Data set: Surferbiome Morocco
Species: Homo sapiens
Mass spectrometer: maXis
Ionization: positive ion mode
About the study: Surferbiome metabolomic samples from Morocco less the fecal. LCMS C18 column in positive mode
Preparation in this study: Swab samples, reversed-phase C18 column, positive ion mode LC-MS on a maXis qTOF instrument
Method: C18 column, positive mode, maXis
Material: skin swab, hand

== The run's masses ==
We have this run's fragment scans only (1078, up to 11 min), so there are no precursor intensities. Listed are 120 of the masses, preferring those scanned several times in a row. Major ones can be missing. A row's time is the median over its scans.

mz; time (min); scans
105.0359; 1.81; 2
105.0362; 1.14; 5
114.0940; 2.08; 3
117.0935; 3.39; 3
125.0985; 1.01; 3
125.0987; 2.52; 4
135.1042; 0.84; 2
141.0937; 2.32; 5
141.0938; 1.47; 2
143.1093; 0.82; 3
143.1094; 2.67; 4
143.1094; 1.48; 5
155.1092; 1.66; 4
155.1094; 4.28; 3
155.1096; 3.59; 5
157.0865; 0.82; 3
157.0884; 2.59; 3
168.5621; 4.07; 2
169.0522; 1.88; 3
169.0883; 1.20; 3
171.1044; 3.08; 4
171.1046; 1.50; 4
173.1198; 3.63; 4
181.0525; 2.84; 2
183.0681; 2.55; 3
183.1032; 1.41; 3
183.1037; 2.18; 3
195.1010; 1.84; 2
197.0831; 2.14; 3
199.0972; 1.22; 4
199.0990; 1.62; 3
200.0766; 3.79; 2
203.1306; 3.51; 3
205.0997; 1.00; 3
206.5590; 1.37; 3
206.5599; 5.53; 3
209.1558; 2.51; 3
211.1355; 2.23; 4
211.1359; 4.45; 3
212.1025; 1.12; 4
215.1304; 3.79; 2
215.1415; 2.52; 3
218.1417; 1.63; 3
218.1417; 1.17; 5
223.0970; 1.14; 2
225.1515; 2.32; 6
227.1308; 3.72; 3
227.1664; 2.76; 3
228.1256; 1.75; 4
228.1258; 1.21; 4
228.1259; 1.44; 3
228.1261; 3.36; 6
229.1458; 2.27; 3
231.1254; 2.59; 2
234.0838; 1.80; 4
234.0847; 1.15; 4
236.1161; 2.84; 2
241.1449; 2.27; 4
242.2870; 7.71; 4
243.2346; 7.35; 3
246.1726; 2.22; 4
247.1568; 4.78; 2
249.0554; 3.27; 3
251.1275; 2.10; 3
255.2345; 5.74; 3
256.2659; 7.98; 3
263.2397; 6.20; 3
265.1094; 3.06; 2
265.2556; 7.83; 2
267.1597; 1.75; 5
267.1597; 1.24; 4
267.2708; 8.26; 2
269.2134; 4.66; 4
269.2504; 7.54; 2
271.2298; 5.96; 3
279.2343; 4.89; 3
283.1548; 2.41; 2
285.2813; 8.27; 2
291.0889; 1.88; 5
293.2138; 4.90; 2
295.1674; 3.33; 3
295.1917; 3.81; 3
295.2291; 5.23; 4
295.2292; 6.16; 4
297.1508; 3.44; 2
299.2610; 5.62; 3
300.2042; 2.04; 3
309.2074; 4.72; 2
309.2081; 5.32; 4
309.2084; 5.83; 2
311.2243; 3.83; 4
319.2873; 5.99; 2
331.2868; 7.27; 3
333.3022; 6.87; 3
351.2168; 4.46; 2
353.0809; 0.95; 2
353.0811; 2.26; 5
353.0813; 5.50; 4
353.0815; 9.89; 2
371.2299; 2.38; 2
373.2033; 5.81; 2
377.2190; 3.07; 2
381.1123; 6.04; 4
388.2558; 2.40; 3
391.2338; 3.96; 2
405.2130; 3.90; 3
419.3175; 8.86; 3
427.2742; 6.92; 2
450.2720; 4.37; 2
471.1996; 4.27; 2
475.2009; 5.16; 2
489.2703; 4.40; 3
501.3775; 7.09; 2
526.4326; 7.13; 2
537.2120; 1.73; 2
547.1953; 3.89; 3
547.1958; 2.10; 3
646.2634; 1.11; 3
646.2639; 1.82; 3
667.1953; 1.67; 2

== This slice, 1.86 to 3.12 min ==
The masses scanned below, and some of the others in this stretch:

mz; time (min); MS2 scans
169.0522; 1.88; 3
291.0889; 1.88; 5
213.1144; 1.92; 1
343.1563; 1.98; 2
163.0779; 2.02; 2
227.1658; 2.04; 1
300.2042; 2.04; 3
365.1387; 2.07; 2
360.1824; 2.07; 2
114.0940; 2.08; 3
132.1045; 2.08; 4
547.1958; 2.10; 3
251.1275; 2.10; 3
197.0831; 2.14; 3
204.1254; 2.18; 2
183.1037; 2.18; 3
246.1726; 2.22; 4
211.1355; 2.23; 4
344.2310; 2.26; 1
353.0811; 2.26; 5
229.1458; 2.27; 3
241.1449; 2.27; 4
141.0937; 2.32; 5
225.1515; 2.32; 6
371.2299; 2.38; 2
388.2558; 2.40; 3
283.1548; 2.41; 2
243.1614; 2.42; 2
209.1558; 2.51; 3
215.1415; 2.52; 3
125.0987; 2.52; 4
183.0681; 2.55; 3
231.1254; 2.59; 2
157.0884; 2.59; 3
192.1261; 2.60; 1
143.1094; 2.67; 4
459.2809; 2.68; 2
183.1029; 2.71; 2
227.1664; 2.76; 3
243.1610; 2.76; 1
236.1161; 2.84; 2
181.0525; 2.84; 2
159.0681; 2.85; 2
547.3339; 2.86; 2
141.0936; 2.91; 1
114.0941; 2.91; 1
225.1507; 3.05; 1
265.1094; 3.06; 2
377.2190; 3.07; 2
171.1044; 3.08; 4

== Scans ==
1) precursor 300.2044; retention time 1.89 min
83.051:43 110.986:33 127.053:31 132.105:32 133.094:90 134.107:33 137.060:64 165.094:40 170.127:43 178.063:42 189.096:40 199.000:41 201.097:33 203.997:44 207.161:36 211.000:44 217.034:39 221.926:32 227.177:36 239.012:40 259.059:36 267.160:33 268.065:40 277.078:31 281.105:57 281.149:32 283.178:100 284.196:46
Tentative composition C12H30NO7+. A better scan would help confirm this. Some main peaks are unassigned, so the spectrum may be mixed.

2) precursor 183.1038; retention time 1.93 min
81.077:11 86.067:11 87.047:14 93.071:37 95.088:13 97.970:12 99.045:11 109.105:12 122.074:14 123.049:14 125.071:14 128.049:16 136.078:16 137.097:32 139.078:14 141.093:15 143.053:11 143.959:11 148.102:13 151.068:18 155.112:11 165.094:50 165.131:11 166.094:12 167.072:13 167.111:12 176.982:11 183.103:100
Tentative composition C10H15O3+.

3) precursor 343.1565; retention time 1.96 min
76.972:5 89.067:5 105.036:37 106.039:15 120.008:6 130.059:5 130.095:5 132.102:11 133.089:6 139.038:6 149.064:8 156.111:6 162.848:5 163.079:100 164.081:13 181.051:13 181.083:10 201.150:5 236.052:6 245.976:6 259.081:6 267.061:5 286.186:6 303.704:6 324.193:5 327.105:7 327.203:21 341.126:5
The ion is C20H23O5+. Some main peaks are unassigned, so the spectrum may be mixed.

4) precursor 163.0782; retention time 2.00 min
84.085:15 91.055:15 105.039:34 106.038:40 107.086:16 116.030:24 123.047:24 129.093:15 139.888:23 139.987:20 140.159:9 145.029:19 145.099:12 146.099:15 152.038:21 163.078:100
Tentative composition C10H11O2+. A better scan would help confirm this. Some main peaks are unassigned, so the spectrum may be mixed.

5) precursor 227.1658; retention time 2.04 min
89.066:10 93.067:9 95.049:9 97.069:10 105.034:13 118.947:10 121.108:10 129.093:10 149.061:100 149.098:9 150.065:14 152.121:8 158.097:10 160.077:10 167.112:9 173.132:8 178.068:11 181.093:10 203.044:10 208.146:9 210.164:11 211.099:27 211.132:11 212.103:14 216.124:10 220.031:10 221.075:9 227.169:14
Tentative composition C13H23O3+. This spectrum alone may not be enough to confirm it. Some main peaks are unassigned, so the spectrum may be mixed.

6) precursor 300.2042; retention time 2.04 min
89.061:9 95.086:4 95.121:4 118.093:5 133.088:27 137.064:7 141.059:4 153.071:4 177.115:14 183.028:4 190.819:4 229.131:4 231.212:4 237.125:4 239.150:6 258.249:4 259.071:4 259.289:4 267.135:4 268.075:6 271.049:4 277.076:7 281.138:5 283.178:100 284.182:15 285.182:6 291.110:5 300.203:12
Likely Hexaethylene glycol, OCCOCCOCCOCCOCCOCCO (C12H26O7, [M+NH4]+). Estimated probability 0.85. Likely class: Organooxygen compounds. A better scan would help confirm this.
Peak formulas, by exact mass:
  300.203 = precursor
  283.178 = C12H27O7+ loss of NH3
  239.150 = C10H23O6+ loss of C2H7NO
  133.088 = C6H13O3+
  89.061 = C4H9O2+
Structure candidates for C12H26O7 [M+NH4]+, most likely first:
  0.85 Hexaethylene glycol, OCCOCCOCCOCCOCCOCCO
  0.15 other

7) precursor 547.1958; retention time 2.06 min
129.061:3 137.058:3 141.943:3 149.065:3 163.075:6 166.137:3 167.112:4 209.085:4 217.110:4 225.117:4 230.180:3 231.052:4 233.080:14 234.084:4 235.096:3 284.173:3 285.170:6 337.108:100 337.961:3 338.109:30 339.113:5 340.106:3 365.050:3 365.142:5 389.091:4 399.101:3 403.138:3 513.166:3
Candidate ion formulas, none certain: C26H31N2O11+, score 0.12. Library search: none.

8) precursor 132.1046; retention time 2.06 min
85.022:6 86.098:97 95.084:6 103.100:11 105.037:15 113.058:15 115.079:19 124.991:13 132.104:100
Precursor loses NH3 to 115.079, CH2O2 to 86.098. By mass alone: 103.100 C3H11N4+, 86.098 C5H12N+. No formula scored well. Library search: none.

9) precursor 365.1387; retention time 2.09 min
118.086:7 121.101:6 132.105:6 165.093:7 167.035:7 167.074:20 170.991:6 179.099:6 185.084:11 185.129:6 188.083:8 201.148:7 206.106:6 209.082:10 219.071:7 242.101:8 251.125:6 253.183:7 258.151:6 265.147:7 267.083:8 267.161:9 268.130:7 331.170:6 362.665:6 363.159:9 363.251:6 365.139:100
The ion is C20H22NaO5+. Another ion of the same compound would help confirm this.

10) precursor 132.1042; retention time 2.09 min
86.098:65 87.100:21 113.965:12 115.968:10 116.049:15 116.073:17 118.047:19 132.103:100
Likely formula C6H13NO2 ([M+H]+, ion C6H14NO2+). Estimated probability 0.80.
Peak formulas, by exact mass:
  132.103 = precursor
  116.073 = C5H10NO2+ loss of CH4
  86.098 = C5H12N+ loss of CH2O2

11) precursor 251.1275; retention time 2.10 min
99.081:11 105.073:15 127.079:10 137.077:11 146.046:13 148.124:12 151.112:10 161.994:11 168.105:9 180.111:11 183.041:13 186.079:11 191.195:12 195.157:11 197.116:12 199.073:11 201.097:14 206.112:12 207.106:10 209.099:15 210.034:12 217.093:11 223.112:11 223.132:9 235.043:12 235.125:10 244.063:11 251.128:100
Tentative composition C12H20NaO4+. Another ion of the same compound would help confirm this.

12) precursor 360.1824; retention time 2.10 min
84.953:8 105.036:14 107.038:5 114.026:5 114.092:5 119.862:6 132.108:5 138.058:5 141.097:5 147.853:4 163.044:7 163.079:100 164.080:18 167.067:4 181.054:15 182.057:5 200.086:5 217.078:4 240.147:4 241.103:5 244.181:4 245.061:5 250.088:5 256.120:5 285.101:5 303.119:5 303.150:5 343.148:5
Tentative composition C20H26NO5+. Some main peaks are unassigned, so the spectrum may be mixed.

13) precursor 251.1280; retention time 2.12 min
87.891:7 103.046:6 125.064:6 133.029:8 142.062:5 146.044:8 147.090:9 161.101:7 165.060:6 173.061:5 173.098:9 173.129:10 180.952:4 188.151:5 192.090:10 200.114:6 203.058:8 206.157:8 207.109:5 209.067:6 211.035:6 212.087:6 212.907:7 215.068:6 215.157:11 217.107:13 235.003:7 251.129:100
Tentative composition C12H20NaO4+. Another ion of the same compound would help confirm this.

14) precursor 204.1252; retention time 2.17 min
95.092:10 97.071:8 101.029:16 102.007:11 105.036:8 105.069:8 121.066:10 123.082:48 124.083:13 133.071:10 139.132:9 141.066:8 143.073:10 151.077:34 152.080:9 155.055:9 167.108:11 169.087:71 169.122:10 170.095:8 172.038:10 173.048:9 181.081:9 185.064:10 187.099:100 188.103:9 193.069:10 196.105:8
The ion is C9H18NO4+. Estimated probability 0.95.
Peak formulas, by exact mass:
  187.099 = C9H15O4+ loss of NH3
  169.087 = C9H13O3+ loss of H2O + NH3
  151.077 = C9H11O2+ loss of 2 H2O + NH3
  143.073 = C7H11O3+ loss of C2H7NO
  123.082 = C8H11O+
  121.066 = C8H9O+
  105.069 = C8H9+

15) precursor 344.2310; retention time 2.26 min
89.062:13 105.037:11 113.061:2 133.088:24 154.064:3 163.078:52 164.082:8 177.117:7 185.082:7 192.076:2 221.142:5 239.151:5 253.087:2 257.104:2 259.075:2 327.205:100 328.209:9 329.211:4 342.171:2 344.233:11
Best structure, with high confidence: heptaethylene glycol, OCCOCCOCCOCCOCCOCCOCCO (C14H30O8, [M+NH4]+). Estimated probability 0.91. Likely class: Organooxygen compounds.
Peak formulas, by exact mass:
  344.233 = precursor
  327.205 = C14H31O8+ loss of NH3
  239.151 = C10H23O6+ loss of C4H11NO2
  185.082 = C9H13O4+
  163.078 = C10H11O2+
  133.088 = C6H13O3+
  89.062 = C4H9O2+
Structure candidates for C14H30O8 [M+NH4]+, most likely first:
  0.91 heptaethylene glycol, OCCOCCOCCOCCOCCOCCOCCO
  0.09 other

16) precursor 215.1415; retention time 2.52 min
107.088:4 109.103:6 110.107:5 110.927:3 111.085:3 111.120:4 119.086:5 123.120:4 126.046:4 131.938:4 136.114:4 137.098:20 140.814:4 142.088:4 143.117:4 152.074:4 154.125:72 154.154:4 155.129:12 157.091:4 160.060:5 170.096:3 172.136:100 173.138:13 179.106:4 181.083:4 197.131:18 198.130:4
Likely formula C10H18N2O3 ([M+H]+, ion C10H19N2O3+). Estimated probability 0.95.
Peak formulas, by exact mass:
  197.131 = C10H17N2O2+ loss of H2O
  172.136 = C9H18NO2+ loss of HNCO
  154.125 = C9H16NO+ loss of CH3NO2
  142.088 = C7H12NO2+ loss of C3H7NO
  137.098 = C9H13O+ loss of CH6N2O2
  119.086 = C9H11+
  109.103 = C8H13+ loss of C2H6N2O3
Structure candidates for C10H18N2O3 [M+H]+, most likely first:
  0.38 Dethiobiotin, CC1NC(=O)NC1CCCCCC(=O)O
  0.16 2-[1-[(carbamoylamino)methyl]cyclohexyl]acetic acid, NC(=O)NCC1(CC(=O)O)CCCCC1
  0.46 other

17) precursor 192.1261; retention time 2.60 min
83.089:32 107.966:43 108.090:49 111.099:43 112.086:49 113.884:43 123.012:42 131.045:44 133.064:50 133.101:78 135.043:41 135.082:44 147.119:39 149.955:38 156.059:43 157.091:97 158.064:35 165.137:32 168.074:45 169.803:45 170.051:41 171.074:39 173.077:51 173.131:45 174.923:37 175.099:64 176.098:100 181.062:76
Tentative composition C8H18NO4+. A better scan would help confirm this. Some main peaks are unassigned, so the spectrum may be mixed.

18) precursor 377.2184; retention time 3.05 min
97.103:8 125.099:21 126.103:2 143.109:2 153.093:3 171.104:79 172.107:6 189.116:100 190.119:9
The ion is C18H33O8+. Estimated probability 1.00.
Peak formulas, by exact mass:
  189.116 = C9H17O4+ loss of C9H16O4
  171.104 = C9H15O3+
  97.103 = C7H13+

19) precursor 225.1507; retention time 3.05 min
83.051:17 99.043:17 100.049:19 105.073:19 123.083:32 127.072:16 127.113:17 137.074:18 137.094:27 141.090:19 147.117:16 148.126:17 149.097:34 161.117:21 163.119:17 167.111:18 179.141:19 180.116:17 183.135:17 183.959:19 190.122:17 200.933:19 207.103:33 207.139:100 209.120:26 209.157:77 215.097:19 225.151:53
Tentative composition C13H21O3+.

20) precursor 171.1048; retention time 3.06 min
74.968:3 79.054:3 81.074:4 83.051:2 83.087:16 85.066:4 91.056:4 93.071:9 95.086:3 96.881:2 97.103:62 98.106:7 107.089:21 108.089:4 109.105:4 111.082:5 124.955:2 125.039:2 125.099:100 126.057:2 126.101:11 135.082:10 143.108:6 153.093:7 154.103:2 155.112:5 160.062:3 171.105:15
The ion is C9H15O3+. Estimated probability 1.00.
Peak formulas, by exact mass:
  153.093 = C9H13O2+ loss of H2O
  143.108 = C8H15O2+ loss of CO
  135.082 = C9H11O+ loss of 2 H2O
  125.099 = C8H13O+ loss of CH2O2
  111.082 = C7H11O+ loss of C2H4O2
  97.103 = C7H13+ loss of C2H2O3
  93.071 = C7H9+ loss of C2H6O3
  91.056 = C7H7+
  83.087 = C6H11+ loss of C3H4O3
Structure candidates for C9H14O3 [M+H]+, most likely first:
  0.06 3-butyl-3-methyloxolane-2,5-dione, CCCCC1(C)CC(=O)OC1=O
  0.04 4-butyloxane-2,6-dione, CCCCC1CC(=O)OC(=O)C1
  0.90 other

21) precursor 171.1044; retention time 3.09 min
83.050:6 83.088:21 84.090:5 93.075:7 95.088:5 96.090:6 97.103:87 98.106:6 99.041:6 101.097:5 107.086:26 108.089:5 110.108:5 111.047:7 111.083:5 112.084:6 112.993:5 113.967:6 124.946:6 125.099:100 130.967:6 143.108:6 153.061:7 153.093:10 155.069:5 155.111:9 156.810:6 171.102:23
Tentative composition C9H15O3+. Estimated probability 0.67.
Peak formulas, by exact mass:
  171.102 = precursor
  153.093 = C9H13O2+ loss of H2O
  143.108 = C8H15O2+ loss of CO
  125.099 = C8H13O+ loss of CH2O2
  111.083 = C7H11O+ loss of C2H4O2
  111.047 = C6H7O2+ loss of C3H8O
  107.086 = C8H11+ loss of CH2O2 + H2O
  101.097 = C6H13O+ loss of C3H2O2
  97.103 = C7H13+ loss of C2H2O3
  95.088 = C7H11+ loss of C2H4O3
  83.088 = C6H11+ loss of C3H4O3
  83.050 = C5H7O+ loss of C4H8O2

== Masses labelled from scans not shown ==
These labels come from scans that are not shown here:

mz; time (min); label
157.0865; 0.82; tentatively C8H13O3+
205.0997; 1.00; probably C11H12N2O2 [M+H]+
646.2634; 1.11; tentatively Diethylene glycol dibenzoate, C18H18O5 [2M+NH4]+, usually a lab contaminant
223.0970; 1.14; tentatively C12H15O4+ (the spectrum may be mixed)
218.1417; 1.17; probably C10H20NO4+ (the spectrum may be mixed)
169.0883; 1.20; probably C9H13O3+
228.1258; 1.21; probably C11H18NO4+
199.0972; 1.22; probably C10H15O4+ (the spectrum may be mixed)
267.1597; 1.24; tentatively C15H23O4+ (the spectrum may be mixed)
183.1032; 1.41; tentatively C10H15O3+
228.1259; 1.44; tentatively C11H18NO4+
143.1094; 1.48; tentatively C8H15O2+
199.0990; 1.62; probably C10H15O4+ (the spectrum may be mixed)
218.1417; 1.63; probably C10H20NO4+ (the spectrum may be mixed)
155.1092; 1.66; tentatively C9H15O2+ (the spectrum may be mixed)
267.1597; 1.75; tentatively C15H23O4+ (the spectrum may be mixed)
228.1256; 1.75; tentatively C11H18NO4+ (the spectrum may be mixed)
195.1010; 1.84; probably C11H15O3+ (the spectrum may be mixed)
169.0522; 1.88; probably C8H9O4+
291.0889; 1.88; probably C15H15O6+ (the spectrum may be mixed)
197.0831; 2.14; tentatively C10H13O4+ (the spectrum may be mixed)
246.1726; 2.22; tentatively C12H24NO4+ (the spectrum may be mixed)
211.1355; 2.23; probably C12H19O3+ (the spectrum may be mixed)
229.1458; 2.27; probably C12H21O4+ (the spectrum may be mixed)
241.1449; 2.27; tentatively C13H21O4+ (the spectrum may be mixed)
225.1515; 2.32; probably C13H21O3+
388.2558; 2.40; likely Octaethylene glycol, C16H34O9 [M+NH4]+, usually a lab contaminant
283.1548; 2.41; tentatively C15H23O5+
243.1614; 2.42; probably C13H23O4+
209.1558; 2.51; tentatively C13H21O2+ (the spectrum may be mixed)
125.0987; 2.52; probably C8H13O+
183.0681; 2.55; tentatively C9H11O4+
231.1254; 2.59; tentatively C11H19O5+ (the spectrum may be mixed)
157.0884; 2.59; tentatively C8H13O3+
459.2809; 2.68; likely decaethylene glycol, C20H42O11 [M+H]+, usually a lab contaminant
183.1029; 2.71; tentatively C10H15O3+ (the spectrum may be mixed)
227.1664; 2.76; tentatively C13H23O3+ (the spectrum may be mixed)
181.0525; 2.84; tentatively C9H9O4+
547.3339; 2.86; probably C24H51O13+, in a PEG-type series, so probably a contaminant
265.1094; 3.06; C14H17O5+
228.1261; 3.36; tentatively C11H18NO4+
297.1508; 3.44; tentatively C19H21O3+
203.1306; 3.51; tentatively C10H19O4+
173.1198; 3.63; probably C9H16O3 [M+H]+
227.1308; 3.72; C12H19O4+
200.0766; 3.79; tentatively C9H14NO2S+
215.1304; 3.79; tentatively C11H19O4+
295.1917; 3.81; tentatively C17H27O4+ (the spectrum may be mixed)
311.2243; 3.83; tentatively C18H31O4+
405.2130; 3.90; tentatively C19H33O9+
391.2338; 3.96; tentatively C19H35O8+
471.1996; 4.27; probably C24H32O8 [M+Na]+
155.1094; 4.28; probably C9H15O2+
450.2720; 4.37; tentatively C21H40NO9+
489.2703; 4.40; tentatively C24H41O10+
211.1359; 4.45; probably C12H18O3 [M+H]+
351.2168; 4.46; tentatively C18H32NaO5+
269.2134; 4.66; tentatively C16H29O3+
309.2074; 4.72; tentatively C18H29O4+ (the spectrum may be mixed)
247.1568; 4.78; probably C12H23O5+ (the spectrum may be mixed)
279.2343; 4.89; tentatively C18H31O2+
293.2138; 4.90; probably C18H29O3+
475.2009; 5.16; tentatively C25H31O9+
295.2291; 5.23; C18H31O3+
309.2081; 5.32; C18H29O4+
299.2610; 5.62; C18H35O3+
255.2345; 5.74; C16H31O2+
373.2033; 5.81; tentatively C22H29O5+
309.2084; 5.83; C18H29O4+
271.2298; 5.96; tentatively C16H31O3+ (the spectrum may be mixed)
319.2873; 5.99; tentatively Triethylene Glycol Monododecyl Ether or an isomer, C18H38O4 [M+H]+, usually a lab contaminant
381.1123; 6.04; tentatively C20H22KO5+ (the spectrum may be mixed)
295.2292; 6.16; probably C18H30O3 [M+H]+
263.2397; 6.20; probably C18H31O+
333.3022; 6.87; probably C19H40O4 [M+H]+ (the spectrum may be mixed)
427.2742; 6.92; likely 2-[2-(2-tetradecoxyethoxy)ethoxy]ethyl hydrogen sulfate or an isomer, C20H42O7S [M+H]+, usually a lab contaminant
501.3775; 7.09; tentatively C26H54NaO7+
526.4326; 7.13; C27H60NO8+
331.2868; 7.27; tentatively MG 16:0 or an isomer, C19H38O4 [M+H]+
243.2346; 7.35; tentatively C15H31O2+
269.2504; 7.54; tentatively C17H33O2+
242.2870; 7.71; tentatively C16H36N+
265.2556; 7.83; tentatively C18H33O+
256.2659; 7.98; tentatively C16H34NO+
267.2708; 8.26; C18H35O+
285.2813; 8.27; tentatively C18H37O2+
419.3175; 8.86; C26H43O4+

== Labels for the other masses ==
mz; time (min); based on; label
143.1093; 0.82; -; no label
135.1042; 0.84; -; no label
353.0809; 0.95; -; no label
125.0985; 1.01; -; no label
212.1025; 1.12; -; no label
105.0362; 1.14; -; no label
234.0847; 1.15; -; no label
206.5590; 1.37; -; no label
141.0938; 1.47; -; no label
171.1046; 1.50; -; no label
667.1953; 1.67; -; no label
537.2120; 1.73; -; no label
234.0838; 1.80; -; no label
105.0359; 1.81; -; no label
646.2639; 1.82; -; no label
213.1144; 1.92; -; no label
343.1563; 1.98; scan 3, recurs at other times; probably C20H23O5+ (the spectrum may be mixed) (perhaps background, or a peak's tail)
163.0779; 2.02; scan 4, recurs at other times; tentatively C10H11O2+ (the spectrum may be mixed) (perhaps background, or a peak's tail)
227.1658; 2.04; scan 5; tentatively C13H23O3+ (the spectrum may be mixed)
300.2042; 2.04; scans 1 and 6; likely Hexaethylene glycol, C12H26O7 [M+NH4]+, usually a lab contaminant
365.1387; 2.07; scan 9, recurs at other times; probably C20H22NaO5+ (perhaps background, or a peak's tail)
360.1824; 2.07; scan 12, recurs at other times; tentatively C20H26NO5+ (the spectrum may be mixed) (perhaps background, or a peak's tail)
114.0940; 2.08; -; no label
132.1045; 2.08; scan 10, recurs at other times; probably C6H13NO2 [M+H]+ (perhaps background, or a peak's tail)
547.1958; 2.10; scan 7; no label
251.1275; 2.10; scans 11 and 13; tentatively C12H20NaO4+
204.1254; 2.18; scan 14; C9H18NO4+
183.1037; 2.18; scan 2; tentatively C10H15O3+
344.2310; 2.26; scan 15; heptaethylene glycol, C14H30O8 [M+NH4]+, usually a lab contaminant
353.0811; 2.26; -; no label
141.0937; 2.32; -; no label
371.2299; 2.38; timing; probably [M+H]+ of the molecule that gives 388.2558 (likely Octaethylene glycol), usually a lab contaminant
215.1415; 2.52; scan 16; probably C10H18N2O3 [M+H]+
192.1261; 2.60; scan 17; tentatively C8H18NO4+ (the spectrum may be mixed)
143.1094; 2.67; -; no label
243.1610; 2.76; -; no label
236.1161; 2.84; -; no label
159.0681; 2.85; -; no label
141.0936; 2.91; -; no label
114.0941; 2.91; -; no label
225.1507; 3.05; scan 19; tentatively C13H21O3+
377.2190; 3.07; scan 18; C18H33O8+
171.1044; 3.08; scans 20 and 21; C9H15O3+
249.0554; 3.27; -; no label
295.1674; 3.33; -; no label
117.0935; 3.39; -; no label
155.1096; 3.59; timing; probably [M+H-H2O]+ of the molecule that gives 173.1198 (C9H16O3)
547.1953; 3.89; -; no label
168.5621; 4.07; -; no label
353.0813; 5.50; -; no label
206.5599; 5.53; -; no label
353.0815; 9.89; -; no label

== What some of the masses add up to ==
- At 2.40 min, 2 masses probably come from one molecule, likely Octaethylene glycol (C16H34O9), usually a lab contaminant: 388.2558 [M+NH4]+ and 371.2299 [M+H]+.
- At 3.63 min, 2 masses probably come from one molecule, C9H16O3: 173.1198 [M+H]+ and 155.1096 [M+H-H2O]+.